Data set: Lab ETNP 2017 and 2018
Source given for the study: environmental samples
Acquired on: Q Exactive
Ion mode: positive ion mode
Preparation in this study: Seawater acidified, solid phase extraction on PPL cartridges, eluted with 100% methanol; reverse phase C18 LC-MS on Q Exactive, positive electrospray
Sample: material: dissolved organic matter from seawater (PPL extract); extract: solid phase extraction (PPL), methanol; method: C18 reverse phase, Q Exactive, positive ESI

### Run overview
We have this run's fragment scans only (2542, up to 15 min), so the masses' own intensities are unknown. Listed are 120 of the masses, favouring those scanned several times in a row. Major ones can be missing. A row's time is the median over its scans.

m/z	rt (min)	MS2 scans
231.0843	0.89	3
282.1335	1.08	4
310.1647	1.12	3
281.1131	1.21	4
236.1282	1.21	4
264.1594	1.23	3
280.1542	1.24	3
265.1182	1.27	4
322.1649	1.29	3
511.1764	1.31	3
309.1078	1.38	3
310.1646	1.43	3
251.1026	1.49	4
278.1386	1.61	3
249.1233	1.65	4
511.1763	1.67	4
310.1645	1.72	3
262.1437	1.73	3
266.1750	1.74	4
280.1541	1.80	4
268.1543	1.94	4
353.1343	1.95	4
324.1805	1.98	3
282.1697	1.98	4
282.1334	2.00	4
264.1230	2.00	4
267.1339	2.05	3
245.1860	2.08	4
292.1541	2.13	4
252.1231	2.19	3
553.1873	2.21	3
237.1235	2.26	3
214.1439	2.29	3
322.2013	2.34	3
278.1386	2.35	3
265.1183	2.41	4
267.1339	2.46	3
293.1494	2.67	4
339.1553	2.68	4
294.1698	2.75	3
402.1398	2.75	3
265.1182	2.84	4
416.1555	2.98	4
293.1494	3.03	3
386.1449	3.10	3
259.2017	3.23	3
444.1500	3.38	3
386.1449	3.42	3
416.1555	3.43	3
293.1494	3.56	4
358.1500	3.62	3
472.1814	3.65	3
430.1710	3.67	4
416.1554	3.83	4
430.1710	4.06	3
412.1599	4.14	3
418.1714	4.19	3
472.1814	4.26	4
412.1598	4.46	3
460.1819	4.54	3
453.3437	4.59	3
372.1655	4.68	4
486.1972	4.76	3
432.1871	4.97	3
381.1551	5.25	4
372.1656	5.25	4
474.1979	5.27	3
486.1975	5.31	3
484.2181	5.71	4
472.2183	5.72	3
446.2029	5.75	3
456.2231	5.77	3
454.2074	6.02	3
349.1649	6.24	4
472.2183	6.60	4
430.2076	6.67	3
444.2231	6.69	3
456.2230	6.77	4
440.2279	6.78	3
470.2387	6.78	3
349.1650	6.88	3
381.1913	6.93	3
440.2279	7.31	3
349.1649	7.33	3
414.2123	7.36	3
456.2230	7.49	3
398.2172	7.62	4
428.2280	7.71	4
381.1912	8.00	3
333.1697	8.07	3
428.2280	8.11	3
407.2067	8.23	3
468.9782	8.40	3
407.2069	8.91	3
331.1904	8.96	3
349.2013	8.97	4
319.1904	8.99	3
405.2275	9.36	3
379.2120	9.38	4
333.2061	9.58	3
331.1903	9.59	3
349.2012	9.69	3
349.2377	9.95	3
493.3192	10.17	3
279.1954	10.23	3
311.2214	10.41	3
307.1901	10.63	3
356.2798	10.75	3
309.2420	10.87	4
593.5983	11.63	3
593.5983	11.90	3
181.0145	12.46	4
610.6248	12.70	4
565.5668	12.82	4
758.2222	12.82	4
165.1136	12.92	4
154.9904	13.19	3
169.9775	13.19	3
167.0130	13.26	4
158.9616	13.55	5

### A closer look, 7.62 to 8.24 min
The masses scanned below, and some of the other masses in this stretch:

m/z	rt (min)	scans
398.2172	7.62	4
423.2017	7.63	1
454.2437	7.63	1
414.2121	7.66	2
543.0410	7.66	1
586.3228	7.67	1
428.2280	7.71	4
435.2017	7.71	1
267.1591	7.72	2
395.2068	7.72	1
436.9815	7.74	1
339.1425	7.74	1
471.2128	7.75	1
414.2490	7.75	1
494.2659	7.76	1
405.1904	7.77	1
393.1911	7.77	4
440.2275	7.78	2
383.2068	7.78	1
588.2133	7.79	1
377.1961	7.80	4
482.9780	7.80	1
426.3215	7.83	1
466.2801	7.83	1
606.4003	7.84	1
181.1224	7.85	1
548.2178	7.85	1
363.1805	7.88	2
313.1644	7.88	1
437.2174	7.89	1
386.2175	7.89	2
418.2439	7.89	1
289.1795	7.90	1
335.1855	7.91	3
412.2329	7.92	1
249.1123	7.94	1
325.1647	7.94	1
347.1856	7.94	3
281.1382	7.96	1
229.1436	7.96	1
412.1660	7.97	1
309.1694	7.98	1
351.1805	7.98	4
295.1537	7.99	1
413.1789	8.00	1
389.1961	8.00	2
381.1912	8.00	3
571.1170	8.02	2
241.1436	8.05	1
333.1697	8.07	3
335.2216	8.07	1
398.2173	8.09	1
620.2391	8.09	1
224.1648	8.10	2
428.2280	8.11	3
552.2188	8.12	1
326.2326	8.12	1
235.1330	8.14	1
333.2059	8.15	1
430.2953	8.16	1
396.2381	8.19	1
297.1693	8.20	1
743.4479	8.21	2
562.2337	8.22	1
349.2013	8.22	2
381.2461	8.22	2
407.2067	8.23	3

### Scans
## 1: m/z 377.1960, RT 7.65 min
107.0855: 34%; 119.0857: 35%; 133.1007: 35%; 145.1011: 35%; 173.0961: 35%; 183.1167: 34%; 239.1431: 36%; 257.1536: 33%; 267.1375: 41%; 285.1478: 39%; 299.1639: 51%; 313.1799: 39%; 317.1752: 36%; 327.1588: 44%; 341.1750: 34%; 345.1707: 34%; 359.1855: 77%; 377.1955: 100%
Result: Composition C21H29O6+; not identified further.
Annotated peaks: 377.1955: C21H29O6+ (precursor); 359.1855: C21H27O5+ loss of H2O; 345.1707: C20H25O5+ loss of CH4O; 341.1750: C21H25O4+ loss of 2 H2O; 327.1588: C20H23O4+; 317.1752: C19H25O4+ loss of C2H4O2; 313.1799: C20H25O3+ loss of CH2O2 + H2O; 299.1639: C19H23O3+ loss of C2H6O3; 285.1478: C18H21O3+ loss of C3H8O3; 267.1375: C18H19O2+; 257.1536: C17H21O2+; 239.1431: C17H19O+; 183.1167: C14H15+; 173.0961: C12H13O+; 145.1011: C11H13+; 133.1007: C10H13+; 119.0857: C9H11+; 107.0855: C8H11+

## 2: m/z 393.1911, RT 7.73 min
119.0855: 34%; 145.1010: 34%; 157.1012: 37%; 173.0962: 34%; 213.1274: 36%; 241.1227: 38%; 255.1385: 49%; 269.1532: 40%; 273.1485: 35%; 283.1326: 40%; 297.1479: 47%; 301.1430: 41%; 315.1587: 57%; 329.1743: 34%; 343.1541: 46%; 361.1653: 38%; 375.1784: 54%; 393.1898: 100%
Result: Likely formula C21H28O7 ([M+H]+, ion C21H29O7+).
Annotated peaks: 393.1898: C21H29O7+ (precursor); 361.1653: C20H25O6+ loss of CH4O; 343.1541: C20H23O5+; 329.1743: C20H25O4+ loss of CH2O2 + H2O; 315.1587: C19H23O4+ loss of C2H6O3; 301.1430: C18H21O4+ loss of C3H8O3; 297.1479: C19H21O3+; 283.1326: C18H19O3+; 273.1485: C17H21O3+; 269.1532: C18H21O2+; 255.1385: C17H19O2+; 241.1227: C16H17O2+; 213.1274: C15H17O+; 173.0962: C12H13O+; 157.1012: C12H13+; 145.1010: C11H13+; 119.0855: C9H11+

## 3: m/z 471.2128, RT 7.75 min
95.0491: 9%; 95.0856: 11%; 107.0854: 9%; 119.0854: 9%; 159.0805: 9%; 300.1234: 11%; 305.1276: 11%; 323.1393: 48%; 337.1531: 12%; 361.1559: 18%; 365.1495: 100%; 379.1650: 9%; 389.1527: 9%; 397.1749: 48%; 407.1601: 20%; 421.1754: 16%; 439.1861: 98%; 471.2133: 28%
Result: Tentative composition C25H31N2O7+.
Annotated peaks: 471.2133: C25H31N2O7+ (precursor); 439.1861: C24H27N2O6+ loss of CH4O; 421.1754: C24H25N2O5+; 407.1601: C23H23N2O5+; 397.1749: C22H25N2O5+ loss of C3H6O2; 379.1650: C22H23N2O4+ loss of C3H8O3; 365.1495: C21H21N2O4+; 361.1559: C22H21N2O3+; 337.1531: C17H23NO6+•; 323.1393: C19H19N2O3+; 305.1276: C19H17N2O2+; 300.1234: C17H18NO4+; 159.0805: C11H11O+; 119.0854: C9H11+; 107.0854: C8H11+; 95.0856: C7H11+; 95.0491: C6H7O+

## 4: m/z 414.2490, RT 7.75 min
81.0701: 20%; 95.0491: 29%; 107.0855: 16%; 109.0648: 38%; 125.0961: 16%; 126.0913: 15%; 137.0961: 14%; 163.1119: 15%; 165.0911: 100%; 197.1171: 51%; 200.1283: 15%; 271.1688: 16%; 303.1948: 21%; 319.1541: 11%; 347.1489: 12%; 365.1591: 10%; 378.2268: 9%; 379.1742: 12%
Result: Likely formula C21H35NO7 ([M+H]+, ion C21H36NO7+).
Annotated peaks: 378.2268: C21H32NO5+ loss of 2 H2O; 319.1541: C18H23O5+; 303.1948: C19H27O3+; 271.1688: C18H23O2+; 200.1283: C10H18NO3+; 197.1171: C11H17O3+; 165.0911: C10H13O2+; 163.1119: C11H15O+; 137.0961: C9H13O+; 126.0913: C7H12NO+; 125.0961: C8H13O+; 109.0648: C7H9O+; 107.0855: C8H11+; 95.0491: C6H7O+; 81.0701: C6H9+

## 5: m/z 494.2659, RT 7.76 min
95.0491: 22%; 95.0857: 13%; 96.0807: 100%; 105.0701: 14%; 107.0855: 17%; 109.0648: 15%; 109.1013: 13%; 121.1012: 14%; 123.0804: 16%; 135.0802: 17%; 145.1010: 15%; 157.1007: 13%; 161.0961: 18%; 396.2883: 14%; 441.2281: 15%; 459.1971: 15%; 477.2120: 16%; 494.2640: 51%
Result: Neutral losses: H3PO4 to 396.2883. Small ions: 157.1007 C12H13+, 145.1010 C11H13+, 135.0802 C9H11O+, 123.0804 C8H11O+, 121.1012 C9H13+, 109.1013 C8H13+, 109.0648 C7H9O+, 107.0855 C8H11+, 105.0701 C8H9+, 96.0807 C6H10N+, 95.0857 C7H11+, 95.0491 C6H7O+. Ranked ion formulas (unconfirmed): C26H41NO6P+ 0.13.

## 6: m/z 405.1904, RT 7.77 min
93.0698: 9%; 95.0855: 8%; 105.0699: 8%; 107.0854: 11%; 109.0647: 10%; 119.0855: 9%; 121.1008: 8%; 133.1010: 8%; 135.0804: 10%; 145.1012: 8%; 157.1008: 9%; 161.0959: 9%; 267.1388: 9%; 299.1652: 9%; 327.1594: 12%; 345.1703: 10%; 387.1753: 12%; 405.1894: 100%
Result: Likely formula C22H28O7 ([M+H]+, ion C22H29O7+).
Annotated peaks: 405.1894: C22H29O7+ (precursor); 345.1703: C20H25O5+ loss of C2H4O2; 327.1594: C20H23O4+ loss of C2H6O3; 299.1652: C19H23O3+; 267.1388: C18H19O2+; 161.0959: C11H13O+; 157.1008: C12H13+; 145.1012: C11H13+; 135.0804: C9H11O+; 133.1010: C10H13+; 121.1008: C9H13+; 119.0855: C9H11+; 109.0647: C7H9O+; 107.0854: C8H11+; 105.0699: C8H9+; 95.0855: C7H11+; 93.0698: C7H9+

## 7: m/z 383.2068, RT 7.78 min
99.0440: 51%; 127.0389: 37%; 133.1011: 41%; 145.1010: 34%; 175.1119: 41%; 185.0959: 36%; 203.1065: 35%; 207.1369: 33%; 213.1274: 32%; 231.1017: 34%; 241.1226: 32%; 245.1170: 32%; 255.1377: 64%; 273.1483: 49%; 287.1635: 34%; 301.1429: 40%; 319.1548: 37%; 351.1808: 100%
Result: Likely formula C20H30O7 ([M+H]+, ion C20H31O7+).
Annotated peaks: 351.1808: C19H27O6+ loss of CH4O; 319.1548: C18H23O5+; 301.1429: C18H21O4+; 287.1635: C18H23O3+; 273.1483: C17H21O3+; 255.1377: C17H19O2+; 203.1065: C13H15O2+; 185.0959: C13H13O+; 175.1119: C12H15O+; 145.1010: C11H13+; 133.1011: C10H13+; 127.0389: C6H7O3+; 99.0440: C5H7O2+

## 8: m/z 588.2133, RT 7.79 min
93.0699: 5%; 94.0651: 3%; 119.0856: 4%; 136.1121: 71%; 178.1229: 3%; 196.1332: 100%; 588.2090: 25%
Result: Level 4: C22H38NO17+.
Annotated peaks: 588.2090: C22H38NO17+ (precursor); 196.1332: C11H18NO2+; 136.1121: C9H14N+; 119.0856: C9H11+; 93.0699: C7H9+

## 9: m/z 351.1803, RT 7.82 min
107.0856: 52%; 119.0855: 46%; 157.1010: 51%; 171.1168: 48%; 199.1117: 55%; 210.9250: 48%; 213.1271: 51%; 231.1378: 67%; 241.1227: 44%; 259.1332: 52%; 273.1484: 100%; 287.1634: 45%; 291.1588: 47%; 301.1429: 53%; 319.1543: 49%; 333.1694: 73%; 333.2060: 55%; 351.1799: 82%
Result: Composition C19H27O6+; not identified further.
Annotated peaks: 351.1799: C19H27O6+ (precursor); 333.1694: C19H25O5+ loss of H2O; 319.1543: C18H23O5+ loss of CH4O; 301.1429: C18H21O4+; 291.1588: C17H23O4+ loss of C2H4O2; 287.1634: C18H23O3+ loss of CH2O2 + H2O; 273.1484: C17H21O3+ loss of C2H6O3; 259.1332: C16H19O3+ loss of C3H8O3; 241.1227: C16H17O2+; 231.1378: C15H19O2+; 213.1271: C15H17O+; 199.1117: C14H15O+; 171.1168: C13H15+; 157.1010: C12H13+; 119.0855: C9H11+; 107.0856: C8H11+

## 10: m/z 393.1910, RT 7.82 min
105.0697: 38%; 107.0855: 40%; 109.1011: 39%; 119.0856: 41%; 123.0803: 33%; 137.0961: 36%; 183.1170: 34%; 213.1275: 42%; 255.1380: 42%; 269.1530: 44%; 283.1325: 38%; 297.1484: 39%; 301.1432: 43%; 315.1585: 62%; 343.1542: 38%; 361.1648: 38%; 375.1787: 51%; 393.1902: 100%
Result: Likely formula C21H28O7 ([M+H]+, ion C21H29O7+).
Annotated peaks: 393.1902: C21H29O7+ (precursor); 361.1648: C20H25O6+ loss of CH4O; 343.1542: C20H23O5+; 315.1585: C19H23O4+ loss of C2H6O3; 301.1432: C18H21O4+ loss of C3H8O3; 297.1484: C19H21O3+; 283.1325: C18H19O3+; 269.1530: C18H21O2+; 255.1380: C17H19O2+; 213.1275: C15H17O+; 183.1170: C14H15+; 137.0961: C9H13O+; 123.0803: C8H11O+; 119.0856: C9H11+; 109.1011: C8H13+; 107.0855: C8H11+; 105.0697: C8H9+

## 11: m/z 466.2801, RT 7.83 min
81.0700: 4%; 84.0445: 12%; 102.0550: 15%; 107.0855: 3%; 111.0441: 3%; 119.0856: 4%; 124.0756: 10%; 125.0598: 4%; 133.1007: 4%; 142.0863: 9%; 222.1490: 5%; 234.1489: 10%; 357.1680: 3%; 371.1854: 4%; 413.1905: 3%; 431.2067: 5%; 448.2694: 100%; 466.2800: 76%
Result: Composition C25H40NO7+; not identified further.
Annotated peaks: 466.2800: C25H40NO7+ (precursor); 448.2694: C25H38NO6+ loss of H2O; 234.1489: C14H20NO2+; 222.1490: C13H20NO2+; 142.0863: C7H12NO2+; 125.0598: C7H9O2+; 124.0756: C7H10NO+; 119.0856: C9H11+; 102.0550: C4H8NO2+; 84.0445: C4H6NO+; 81.0700: C6H9+

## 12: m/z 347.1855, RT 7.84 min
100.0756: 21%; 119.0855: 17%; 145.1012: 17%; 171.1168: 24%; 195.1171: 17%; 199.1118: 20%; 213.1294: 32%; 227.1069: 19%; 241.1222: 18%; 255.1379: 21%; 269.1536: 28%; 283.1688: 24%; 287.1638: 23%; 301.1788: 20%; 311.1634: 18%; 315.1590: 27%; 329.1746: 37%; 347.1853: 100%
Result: Composition C20H27O5+; not identified further.
Annotated peaks: 347.1853: C20H27O5+ (precursor); 329.1746: C20H25O4+ loss of H2O; 315.1590: C19H23O4+ loss of CH4O; 311.1634: C20H23O3+ loss of 2 H2O; 301.1788: C19H25O3+ loss of CH2O2; 287.1638: C18H23O3+ loss of C2H4O2; 283.1688: C19H23O2+ loss of CH2O2 + H2O; 269.1536: C18H21O2+ loss of C2H6O3; 255.1379: C17H19O2+ loss of C3H8O3; 241.1222: C16H17O2+; 227.1069: C15H15O2+; 199.1118: C14H15O+; 195.1171: C15H15+; 171.1168: C13H15+; 145.1012: C11H13+; 119.0855: C9H11+

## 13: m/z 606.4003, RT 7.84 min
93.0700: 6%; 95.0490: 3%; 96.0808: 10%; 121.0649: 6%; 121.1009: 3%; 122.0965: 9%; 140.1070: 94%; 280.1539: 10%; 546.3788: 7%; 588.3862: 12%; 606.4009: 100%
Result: Composition C34H56NO8+; not identified further.
Annotated peaks: 606.4009: C34H56NO8+ (precursor); 546.3788: C32H52NO6+ loss of C2H4O2; 280.1539: C15H22NO4+; 140.1070: C8H14NO+; 122.0965: C8H12N+; 121.0649: C8H9O+; 96.0808: C6H10N+; 93.0700: C7H9+

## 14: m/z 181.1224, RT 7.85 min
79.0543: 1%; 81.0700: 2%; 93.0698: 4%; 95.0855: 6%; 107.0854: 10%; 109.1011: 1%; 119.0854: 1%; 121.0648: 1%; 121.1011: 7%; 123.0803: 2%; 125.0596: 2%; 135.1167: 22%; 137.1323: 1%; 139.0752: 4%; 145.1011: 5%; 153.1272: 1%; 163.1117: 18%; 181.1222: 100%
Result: Dihydroactinidiolide, C11H16O2, [M+H]+, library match (level 2). SMILES CC1(C)CCCC2(C)OC(=O)C=C12.
Annotated peaks: 181.1222: C11H17O2+ (precursor); 163.1117: C11H15O+ loss of H2O; 153.1272: C10H17O+ loss of CO; 145.1011: C11H13+ loss of 2 H2O; 139.0752: C8H11O2+ loss of C3H6; 137.1323: C10H17+ loss of CO2; 135.1167: C10H15+ loss of CH2O2; 125.0596: C7H9O2+ loss of C4H8; 123.0803: C8H11O+ loss of C3H6O; 121.1011: C9H13+ loss of C2H4O2; 119.0854: C9H11+ loss of C2H6O2; 109.1011: C8H13+ loss of C3H4O2; 107.0854: C8H11+ loss of C3H6O2; 95.0855: C7H11+ loss of C4H6O2; 93.0698: C7H9+ loss of C4H8O2; 81.0700: C6H9+

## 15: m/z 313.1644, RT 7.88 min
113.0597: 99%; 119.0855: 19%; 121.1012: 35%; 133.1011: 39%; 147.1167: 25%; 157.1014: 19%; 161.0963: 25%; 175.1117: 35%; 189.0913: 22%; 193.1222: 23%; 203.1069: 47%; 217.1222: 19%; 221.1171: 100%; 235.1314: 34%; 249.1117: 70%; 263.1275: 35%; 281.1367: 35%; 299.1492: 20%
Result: Likely formula C16H24O6 ([M+H]+, ion C16H25O6+).
Annotated peaks: 299.1492: C15H23O6+ loss of CH2; 263.1275: C15H19O4+; 249.1117: C14H17O4+; 221.1171: C13H17O3+ loss of C3H8O3; 217.1222: C14H17O2+; 203.1069: C13H15O2+; 193.1222: C12H17O2+; 175.1117: C12H15O+; 161.0963: C11H13O+; 157.1014: C12H13+; 147.1167: C11H15+; 133.1011: C10H13+; 121.1012: C9H13+; 119.0855: C9H11+; 113.0597: C6H9O2+

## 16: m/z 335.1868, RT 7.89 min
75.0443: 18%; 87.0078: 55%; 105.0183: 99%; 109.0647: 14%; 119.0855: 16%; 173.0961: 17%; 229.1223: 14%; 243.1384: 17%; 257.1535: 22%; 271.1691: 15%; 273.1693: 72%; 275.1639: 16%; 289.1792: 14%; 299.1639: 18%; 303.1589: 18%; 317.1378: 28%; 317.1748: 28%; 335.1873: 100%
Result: Tentative composition C19H27O5+.
Annotated peaks: 335.1873: C19H27O5+ (precursor); 317.1748: C19H25O4+ loss of H2O; 303.1589: C18H23O4+ loss of CH4O; 299.1639: C19H23O3+ loss of 2 H2O; 289.1792: C18H25O3+ loss of CH2O2; 275.1639: C17H23O3+ loss of C2H4O2; 271.1691: C18H23O2+ loss of CH2O2 + H2O; 257.1535: C17H21O2+ loss of C2H6O3; 243.1384: C16H19O2+ loss of C3H8O3; 229.1223: C15H17O2+; 173.0961: C12H13O+; 119.0855: C9H11+; 109.0647: C7H9O+; 105.0183: C3H5O4+; 87.0078: C3H3O3+; 75.0443: C3H7O2+

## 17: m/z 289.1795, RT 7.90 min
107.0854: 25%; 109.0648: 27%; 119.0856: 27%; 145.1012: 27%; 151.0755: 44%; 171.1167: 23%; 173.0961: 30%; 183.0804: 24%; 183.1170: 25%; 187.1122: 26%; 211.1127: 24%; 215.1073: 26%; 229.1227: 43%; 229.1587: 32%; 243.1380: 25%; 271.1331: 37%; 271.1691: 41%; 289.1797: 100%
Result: Composition C18H25O3+; not identified further.
Annotated peaks: 289.1797: C18H25O3+ (precursor); 271.1691: C18H23O2+ loss of H2O; 243.1380: C16H19O2+ loss of C2H6O; 229.1587: C16H21O+ loss of C2H4O2; 229.1227: C15H17O2+ loss of C3H8O; 215.1073: C14H15O2+ loss of C4H10O; 211.1127: C15H15O+; 187.1122: C13H15O+; 183.1170: C14H15+; 173.0961: C12H13O+; 171.1167: C13H15+; 151.0755: C9H11O2+; 145.1012: C11H13+; 119.0856: C9H11+; 109.0648: C7H9O+; 107.0854: C8H11+

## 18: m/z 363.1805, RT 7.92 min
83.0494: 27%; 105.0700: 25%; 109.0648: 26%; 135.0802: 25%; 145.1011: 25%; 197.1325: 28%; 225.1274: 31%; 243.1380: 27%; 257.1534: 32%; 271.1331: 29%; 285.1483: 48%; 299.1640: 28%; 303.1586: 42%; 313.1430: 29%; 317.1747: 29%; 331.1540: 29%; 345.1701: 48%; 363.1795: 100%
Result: Composition C20H27O6+; not identified further.
Annotated peaks: 363.1795: C20H27O6+ (precursor); 345.1701: C20H25O5+ loss of H2O; 331.1540: C19H23O5+ loss of CH4O; 317.1747: C19H25O4+ loss of CH2O2; 313.1430: C19H21O4+; 303.1586: C18H23O4+ loss of C2H4O2; 299.1640: C19H23O3+ loss of CH2O2 + H2O; 285.1483: C18H21O3+ loss of C2H6O3; 271.1331: C17H19O3+ loss of C3H8O3; 257.1534: C17H21O2+; 243.1380: C16H19O2+; 225.1274: C16H17O+; 197.1325: C15H17+; 145.1011: C11H13+; 135.0802: C9H11O+; 109.0648: C7H9O+; 105.0700: C8H9+; 83.0494: C5H7O+

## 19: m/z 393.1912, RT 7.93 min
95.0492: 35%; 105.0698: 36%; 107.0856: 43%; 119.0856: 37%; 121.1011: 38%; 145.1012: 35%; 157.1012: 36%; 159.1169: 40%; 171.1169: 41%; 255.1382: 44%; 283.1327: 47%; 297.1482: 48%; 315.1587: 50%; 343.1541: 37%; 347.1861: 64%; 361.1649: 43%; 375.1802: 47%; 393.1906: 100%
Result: Likely formula C21H28O7 ([M+H]+, ion C21H29O7+).
Annotated peaks: 393.1906: C21H29O7+ (precursor); 375.1802: C21H27O6+ loss of H2O; 361.1649: C20H25O6+ loss of CH4O; 347.1861: C20H27O5+ loss of CH2O2; 343.1541: C20H23O5+; 315.1587: C19H23O4+ loss of C2H6O3; 297.1482: C19H21O3+; 283.1327: C18H19O3+; 255.1382: C17H19O2+; 171.1169: C13H15+; 159.1169: C12H15+; 157.1012: C12H13+; 145.1012: C11H13+; 121.1011: C9H13+; 119.0856: C9H11+; 107.0856: C8H11+; 105.0698: C8H9+; 95.0492: C6H7O+

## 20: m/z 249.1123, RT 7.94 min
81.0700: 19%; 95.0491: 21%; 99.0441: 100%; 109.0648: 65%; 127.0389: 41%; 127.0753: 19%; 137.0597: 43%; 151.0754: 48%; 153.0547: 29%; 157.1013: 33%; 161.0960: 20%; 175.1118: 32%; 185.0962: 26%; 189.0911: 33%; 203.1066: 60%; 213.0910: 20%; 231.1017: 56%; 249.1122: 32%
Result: Composition C14H17O4+; not identified further.
Annotated peaks: 249.1122: C14H17O4+ (precursor); 231.1017: C14H15O3+ loss of H2O; 213.0910: C14H13O2+ loss of 2 H2O; 203.1066: C13H15O2+ loss of CH2O2; 189.0911: C12H13O2+ loss of C2H4O2; 185.0962: C13H13O+ loss of CH2O2 + H2O; 175.1118: C12H15O+ loss of C2H2O3; 161.0960: C11H13O+ loss of C3H4O3; 157.1013: C12H13+ loss of C2H4O4; 153.0547: C8H9O3+ loss of C6H8O; 151.0754: C9H11O2+ loss of C5H6O2; 137.0597: C8H9O2+; 127.0753: C7H11O2+; 127.0389: C6H7O3+; 109.0648: C7H9O+; 99.0441: C5H7O2+; 95.0491: C6H7O+; 81.0700: C6H9+

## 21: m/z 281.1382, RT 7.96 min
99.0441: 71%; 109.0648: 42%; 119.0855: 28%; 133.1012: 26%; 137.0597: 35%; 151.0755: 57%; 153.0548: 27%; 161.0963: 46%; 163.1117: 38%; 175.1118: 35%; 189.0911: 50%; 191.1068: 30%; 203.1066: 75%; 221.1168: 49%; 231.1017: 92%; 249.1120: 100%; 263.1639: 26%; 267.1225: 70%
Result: Likely formula C15H20O5 ([M+H]+, ion C15H21O5+).
Annotated peaks: 267.1225: C14H19O5+ loss of CH2; 249.1120: C14H17O4+ loss of CH4O; 231.1017: C14H15O3+; 221.1168: C13H17O3+ loss of C2H4O2; 203.1066: C13H15O2+ loss of C2H6O3; 191.1068: C12H15O2+ loss of C3H6O3; 189.0911: C12H13O2+ loss of C3H8O3; 175.1118: C12H15O+; 163.1117: C11H15O+; 161.0963: C11H13O+; 153.0548: C8H9O3+; 151.0755: C9H11O2+; 137.0597: C8H9O2+; 133.1012: C10H13+; 119.0855: C9H11+; 109.0648: C7H9O+; 99.0441: C5H7O2+

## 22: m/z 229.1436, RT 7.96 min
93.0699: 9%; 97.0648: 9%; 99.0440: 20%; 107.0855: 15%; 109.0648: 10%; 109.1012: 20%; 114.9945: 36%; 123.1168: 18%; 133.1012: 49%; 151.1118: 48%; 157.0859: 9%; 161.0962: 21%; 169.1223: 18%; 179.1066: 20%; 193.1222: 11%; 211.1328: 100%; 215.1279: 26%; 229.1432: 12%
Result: Likely formula C12H20O4 ([M+H]+, ion C12H21O4+).
Annotated peaks: 229.1432: C12H21O4+ (precursor); 215.1279: C11H19O4+ loss of CH2; 211.1328: C12H19O3+ loss of H2O; 193.1222: C12H17O2+ loss of 2 H2O; 179.1066: C11H15O2+; 169.1223: C10H17O2+ loss of C2H4O2; 161.0962: C11H13O+; 157.0859: C8H13O3+ loss of C4H8O; 151.1118: C10H15O+ loss of C2H6O3; 133.1012: C10H13+; 123.1168: C9H15+; 109.1012: C8H13+; 109.0648: C7H9O+; 107.0855: C8H11+; 99.0440: C5H7O2+; 97.0648: C6H9O+; 93.0699: C7H9+

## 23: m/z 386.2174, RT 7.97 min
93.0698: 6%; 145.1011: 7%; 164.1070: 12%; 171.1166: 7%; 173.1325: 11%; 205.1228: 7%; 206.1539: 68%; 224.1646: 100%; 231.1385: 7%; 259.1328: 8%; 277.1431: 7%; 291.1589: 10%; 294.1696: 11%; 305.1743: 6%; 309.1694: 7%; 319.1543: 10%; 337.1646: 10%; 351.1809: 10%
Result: Composition C19H32NO7+; not identified further.
Annotated peaks: 351.1809: C19H27O6+ loss of H2O + NH3; 337.1646: C18H25O6+; 319.1543: C18H23O5+; 309.1694: C17H25O5+ loss of C2H7NO2; 305.1743: C18H25O4+; 294.1696: C16H24NO4+ loss of C3H8O3; 291.1589: C17H23O4+; 277.1431: C16H21O4+; 259.1328: C16H19O3+; 224.1646: C13H22NO2+; 206.1539: C13H20NO+; 205.1228: C13H17O2+; 173.1325: C13H17+; 171.1166: C13H15+; 164.1070: C10H14NO+; 145.1011: C11H13+; 93.0698: C7H9+

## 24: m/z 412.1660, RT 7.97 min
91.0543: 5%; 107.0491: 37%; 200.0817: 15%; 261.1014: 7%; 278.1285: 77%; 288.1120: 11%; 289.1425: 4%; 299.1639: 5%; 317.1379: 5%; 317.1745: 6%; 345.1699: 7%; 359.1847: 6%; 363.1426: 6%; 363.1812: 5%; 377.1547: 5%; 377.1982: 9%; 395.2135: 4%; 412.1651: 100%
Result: [M+H]+ of C25H21N3O3: Coelenteramide, O=C(Cc1ccc(O)cc1)Nc1ncc(-c2ccc(O)cc2)nc1Cc1ccccc1.
Candidates for C25H21N3O3 [M+H]+, with the chance of each: Coelenteramide, O=C(Cc1ccc(O)cc1)Nc1ncc(-c2ccc(O)cc2)nc1Cc1ccccc1: 97%; other: 3%
Annotated peaks: 412.1651: C25H22N3O3+ (precursor); 278.1285: C17H16N3O+ (*Nc1ncc(-c2ccc(O)cc2)nc1Cc1ccccc1); 261.1014: C17H13N2O+ (*c1ncc(-c2ccc(O)cc2)nc1Cc1ccccc1); 200.0817: C11H10N3O+; 107.0491: C7H7O+ hydroxybenzyl; 91.0543: C7H7+ benzyl/tropylium

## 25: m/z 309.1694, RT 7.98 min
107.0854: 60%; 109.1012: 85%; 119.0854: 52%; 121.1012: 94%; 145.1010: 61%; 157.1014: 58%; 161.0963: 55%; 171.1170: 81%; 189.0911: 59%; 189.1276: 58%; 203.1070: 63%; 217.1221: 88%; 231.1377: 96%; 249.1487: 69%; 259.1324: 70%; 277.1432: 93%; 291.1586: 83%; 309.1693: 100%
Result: Composition C17H25O5+; not identified further.
Annotated peaks: 309.1693: C17H25O5+ (precursor); 291.1586: C17H23O4+ loss of H2O; 277.1432: C16H21O4+ loss of CH4O; 259.1324: C16H19O3+; 249.1487: C15H21O3+ loss of C2H4O2; 231.1377: C15H19O2+ loss of C2H6O3; 217.1221: C14H17O2+ loss of C3H8O3; 203.1070: C13H15O2+; 189.1276: C13H17O+; 189.0911: C12H13O2+; 171.1170: C13H15+; 161.0963: C11H13O+; 157.1014: C12H13+; 145.1010: C11H13+; 121.1012: C9H13+; 119.0854: C9H11+; 109.1012: C8H13+; 107.0854: C8H11+

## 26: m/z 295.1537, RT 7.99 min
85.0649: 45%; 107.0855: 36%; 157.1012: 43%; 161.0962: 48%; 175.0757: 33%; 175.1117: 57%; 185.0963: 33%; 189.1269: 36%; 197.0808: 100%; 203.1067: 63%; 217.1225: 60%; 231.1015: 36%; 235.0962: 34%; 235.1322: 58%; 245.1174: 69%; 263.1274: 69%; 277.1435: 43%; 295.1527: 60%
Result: Likely formula C16H22O5 ([M+H]+, ion C16H23O5+).
Candidates for C16H22O5 [M+H]+, with the chance of each: COC1=C(OC)C(=O)C(CC=C(C)CCCO)=C(C)C1=O: 25%; other: 75%
Annotated peaks: 295.1527: C16H23O5+ (precursor); 277.1435: C16H21O4+ loss of H2O; 263.1274: C15H19O4+ loss of CH4O; 245.1174: C15H17O3+; 235.1322: C14H19O3+ loss of C2H4O2; 235.0962: C13H15O4+ loss of C3H8O; 231.1015: C14H15O3+; 217.1225: C14H17O2+ loss of C2H6O3; 203.1067: C13H15O2+ loss of C3H8O3; 197.0808: C10H13O4+ loss of C6H10O; 189.1269: C13H17O+; 185.0963: C13H13O+; 175.1117: C12H15O+; 175.0757: C11H11O2+; 161.0962: C11H13O+; 157.1012: C12H13+; 107.0855: C8H11+; 85.0649: C5H9O+

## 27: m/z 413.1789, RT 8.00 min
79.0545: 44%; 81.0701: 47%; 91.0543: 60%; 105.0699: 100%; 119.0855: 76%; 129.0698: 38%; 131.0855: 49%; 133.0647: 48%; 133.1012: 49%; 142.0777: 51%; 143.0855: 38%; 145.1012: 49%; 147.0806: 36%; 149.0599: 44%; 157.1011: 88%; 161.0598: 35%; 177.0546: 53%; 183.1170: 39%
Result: C20H29O9+ fits the precursor's mass; [M+H]+ of C20H28O9. Structure not assigned.
Annotated peaks: 183.1170: C14H15+; 177.0546: C10H9O3+; 161.0598: C10H9O2+; 157.1011: C12H13+; 149.0599: C9H9O2+; 147.0806: C10H11O+; 145.1012: C11H13+; 143.0855: C11H11+; 142.0777: C11H10+•; 133.1012: C10H13+; 133.0647: C9H9O+; 131.0855: C10H11+; 129.0698: C10H9+; 119.0855: C9H11+; 105.0699: C8H9+; 91.0543: C7H7+; 81.0701: C6H9+; 79.0545: C6H7+

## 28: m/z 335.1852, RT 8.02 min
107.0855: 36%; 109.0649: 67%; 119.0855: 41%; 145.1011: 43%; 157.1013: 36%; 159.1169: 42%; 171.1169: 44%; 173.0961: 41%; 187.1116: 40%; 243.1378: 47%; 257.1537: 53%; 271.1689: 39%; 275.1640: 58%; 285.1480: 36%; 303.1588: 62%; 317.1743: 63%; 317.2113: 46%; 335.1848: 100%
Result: Composition C19H27O5+; not identified further.
Annotated peaks: 335.1848: C19H27O5+ (precursor); 317.1743: C19H25O4+ loss of H2O; 303.1588: C18H23O4+ loss of CH4O; 285.1480: C18H21O3+; 275.1640: C17H23O3+ loss of C2H4O2; 271.1689: C18H23O2+ loss of CH2O2 + H2O; 257.1537: C17H21O2+ loss of C2H6O3; 243.1378: C16H19O2+ loss of C3H8O3; 187.1116: C13H15O+; 173.0961: C12H13O+; 171.1169: C13H15+; 159.1169: C12H15+; 157.1013: C12H13+; 145.1011: C11H13+; 119.0855: C9H11+; 109.0649: C7H9O+; 107.0855: C8H11+

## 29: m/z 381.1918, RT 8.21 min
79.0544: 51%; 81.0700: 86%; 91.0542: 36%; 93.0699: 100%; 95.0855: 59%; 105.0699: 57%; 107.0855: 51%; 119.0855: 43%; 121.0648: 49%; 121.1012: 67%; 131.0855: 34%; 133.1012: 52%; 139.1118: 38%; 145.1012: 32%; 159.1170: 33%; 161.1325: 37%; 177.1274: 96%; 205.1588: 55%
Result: Tentative composition C20H29O7+.
Annotated peaks: 205.1588: C14H21O+; 177.1274: C12H17O+; 161.1325: C12H17+; 159.1170: C12H15+; 145.1012: C11H13+; 139.1118: C9H15O+; 133.1012: C10H13+; 131.0855: C10H11+; 121.1012: C9H13+; 121.0648: C8H9O+; 119.0855: C9H11+; 107.0855: C8H11+; 105.0699: C8H9+; 95.0855: C7H11+; 93.0699: C7H9+; 91.0542: C7H7+; 81.0700: C6H9+; 79.0544: C6H7+

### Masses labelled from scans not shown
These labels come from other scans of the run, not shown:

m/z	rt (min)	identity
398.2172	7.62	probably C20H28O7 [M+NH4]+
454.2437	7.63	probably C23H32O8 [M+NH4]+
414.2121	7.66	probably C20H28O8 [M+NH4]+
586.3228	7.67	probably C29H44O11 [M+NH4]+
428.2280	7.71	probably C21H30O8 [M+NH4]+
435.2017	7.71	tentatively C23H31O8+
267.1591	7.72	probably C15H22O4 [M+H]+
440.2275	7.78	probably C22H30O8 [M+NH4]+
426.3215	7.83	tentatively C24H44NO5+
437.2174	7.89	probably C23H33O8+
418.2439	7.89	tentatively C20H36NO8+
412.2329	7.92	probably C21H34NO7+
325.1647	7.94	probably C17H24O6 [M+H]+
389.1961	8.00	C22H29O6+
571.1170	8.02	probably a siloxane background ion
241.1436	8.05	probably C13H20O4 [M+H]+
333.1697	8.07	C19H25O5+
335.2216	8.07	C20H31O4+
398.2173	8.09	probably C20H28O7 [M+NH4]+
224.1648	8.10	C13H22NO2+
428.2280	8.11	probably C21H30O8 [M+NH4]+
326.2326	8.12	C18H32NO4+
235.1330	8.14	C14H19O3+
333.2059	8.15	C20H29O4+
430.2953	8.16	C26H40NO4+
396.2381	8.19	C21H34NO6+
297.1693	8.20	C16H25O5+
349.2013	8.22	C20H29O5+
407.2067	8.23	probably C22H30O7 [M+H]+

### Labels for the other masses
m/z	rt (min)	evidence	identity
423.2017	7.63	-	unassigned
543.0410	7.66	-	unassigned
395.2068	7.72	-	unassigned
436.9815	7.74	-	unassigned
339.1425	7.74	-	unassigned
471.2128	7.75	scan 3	tentatively C25H31N2O7+
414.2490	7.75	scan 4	probably C21H35NO7 [M+H]+
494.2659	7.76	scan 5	unassigned
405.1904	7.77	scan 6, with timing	probably [M+H-H2O]+ of the molecule that gives 440.2275 (C22H30O8)
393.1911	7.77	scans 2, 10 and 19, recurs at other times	probably C21H28O7 [M+H]+ (perhaps background, or a peak's tail)
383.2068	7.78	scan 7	probably C20H30O7 [M+H]+
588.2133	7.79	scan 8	C22H38NO17+
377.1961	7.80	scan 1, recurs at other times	C21H29O6+ (perhaps background, or a peak's tail)
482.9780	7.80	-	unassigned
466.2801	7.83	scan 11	C25H40NO7+
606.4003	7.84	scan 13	C34H56NO8+
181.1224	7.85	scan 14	putatively Dihydroactinidiolide, C11H16O2 [M+H]+
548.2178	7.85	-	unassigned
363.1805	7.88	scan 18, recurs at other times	C20H27O6+ (perhaps background, or a peak's tail)
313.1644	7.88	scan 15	probably C16H24O6 [M+H]+
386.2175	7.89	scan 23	C19H32NO7+
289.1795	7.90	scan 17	C18H25O3+
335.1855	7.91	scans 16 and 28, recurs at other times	tentatively C19H27O5+ (perhaps background, or a peak's tail)
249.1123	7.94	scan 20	C14H17O4+
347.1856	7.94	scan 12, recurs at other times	C20H27O5+ (perhaps background, or a peak's tail)
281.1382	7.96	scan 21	probably C15H20O5 [M+H]+
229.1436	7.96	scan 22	probably C12H20O4 [M+H]+
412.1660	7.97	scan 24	Coelenteramide, C25H21N3O3 [M+H]+
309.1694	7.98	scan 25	C17H25O5+
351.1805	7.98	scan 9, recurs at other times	C19H27O6+ (perhaps background, or a peak's tail)
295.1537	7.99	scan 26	probably C16H22O5 [M+H]+
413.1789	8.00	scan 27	probably C20H28O9 [M+H]+
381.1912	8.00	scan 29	tentatively C20H29O7+
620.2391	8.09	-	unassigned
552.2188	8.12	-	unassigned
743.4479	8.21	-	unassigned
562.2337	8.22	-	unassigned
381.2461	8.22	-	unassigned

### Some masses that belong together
- At 7.78 min, 2 masses probably come from one molecule, C22H30O8: 440.2275 [M+NH4]+ and 405.1904 [M+H-H2O]+.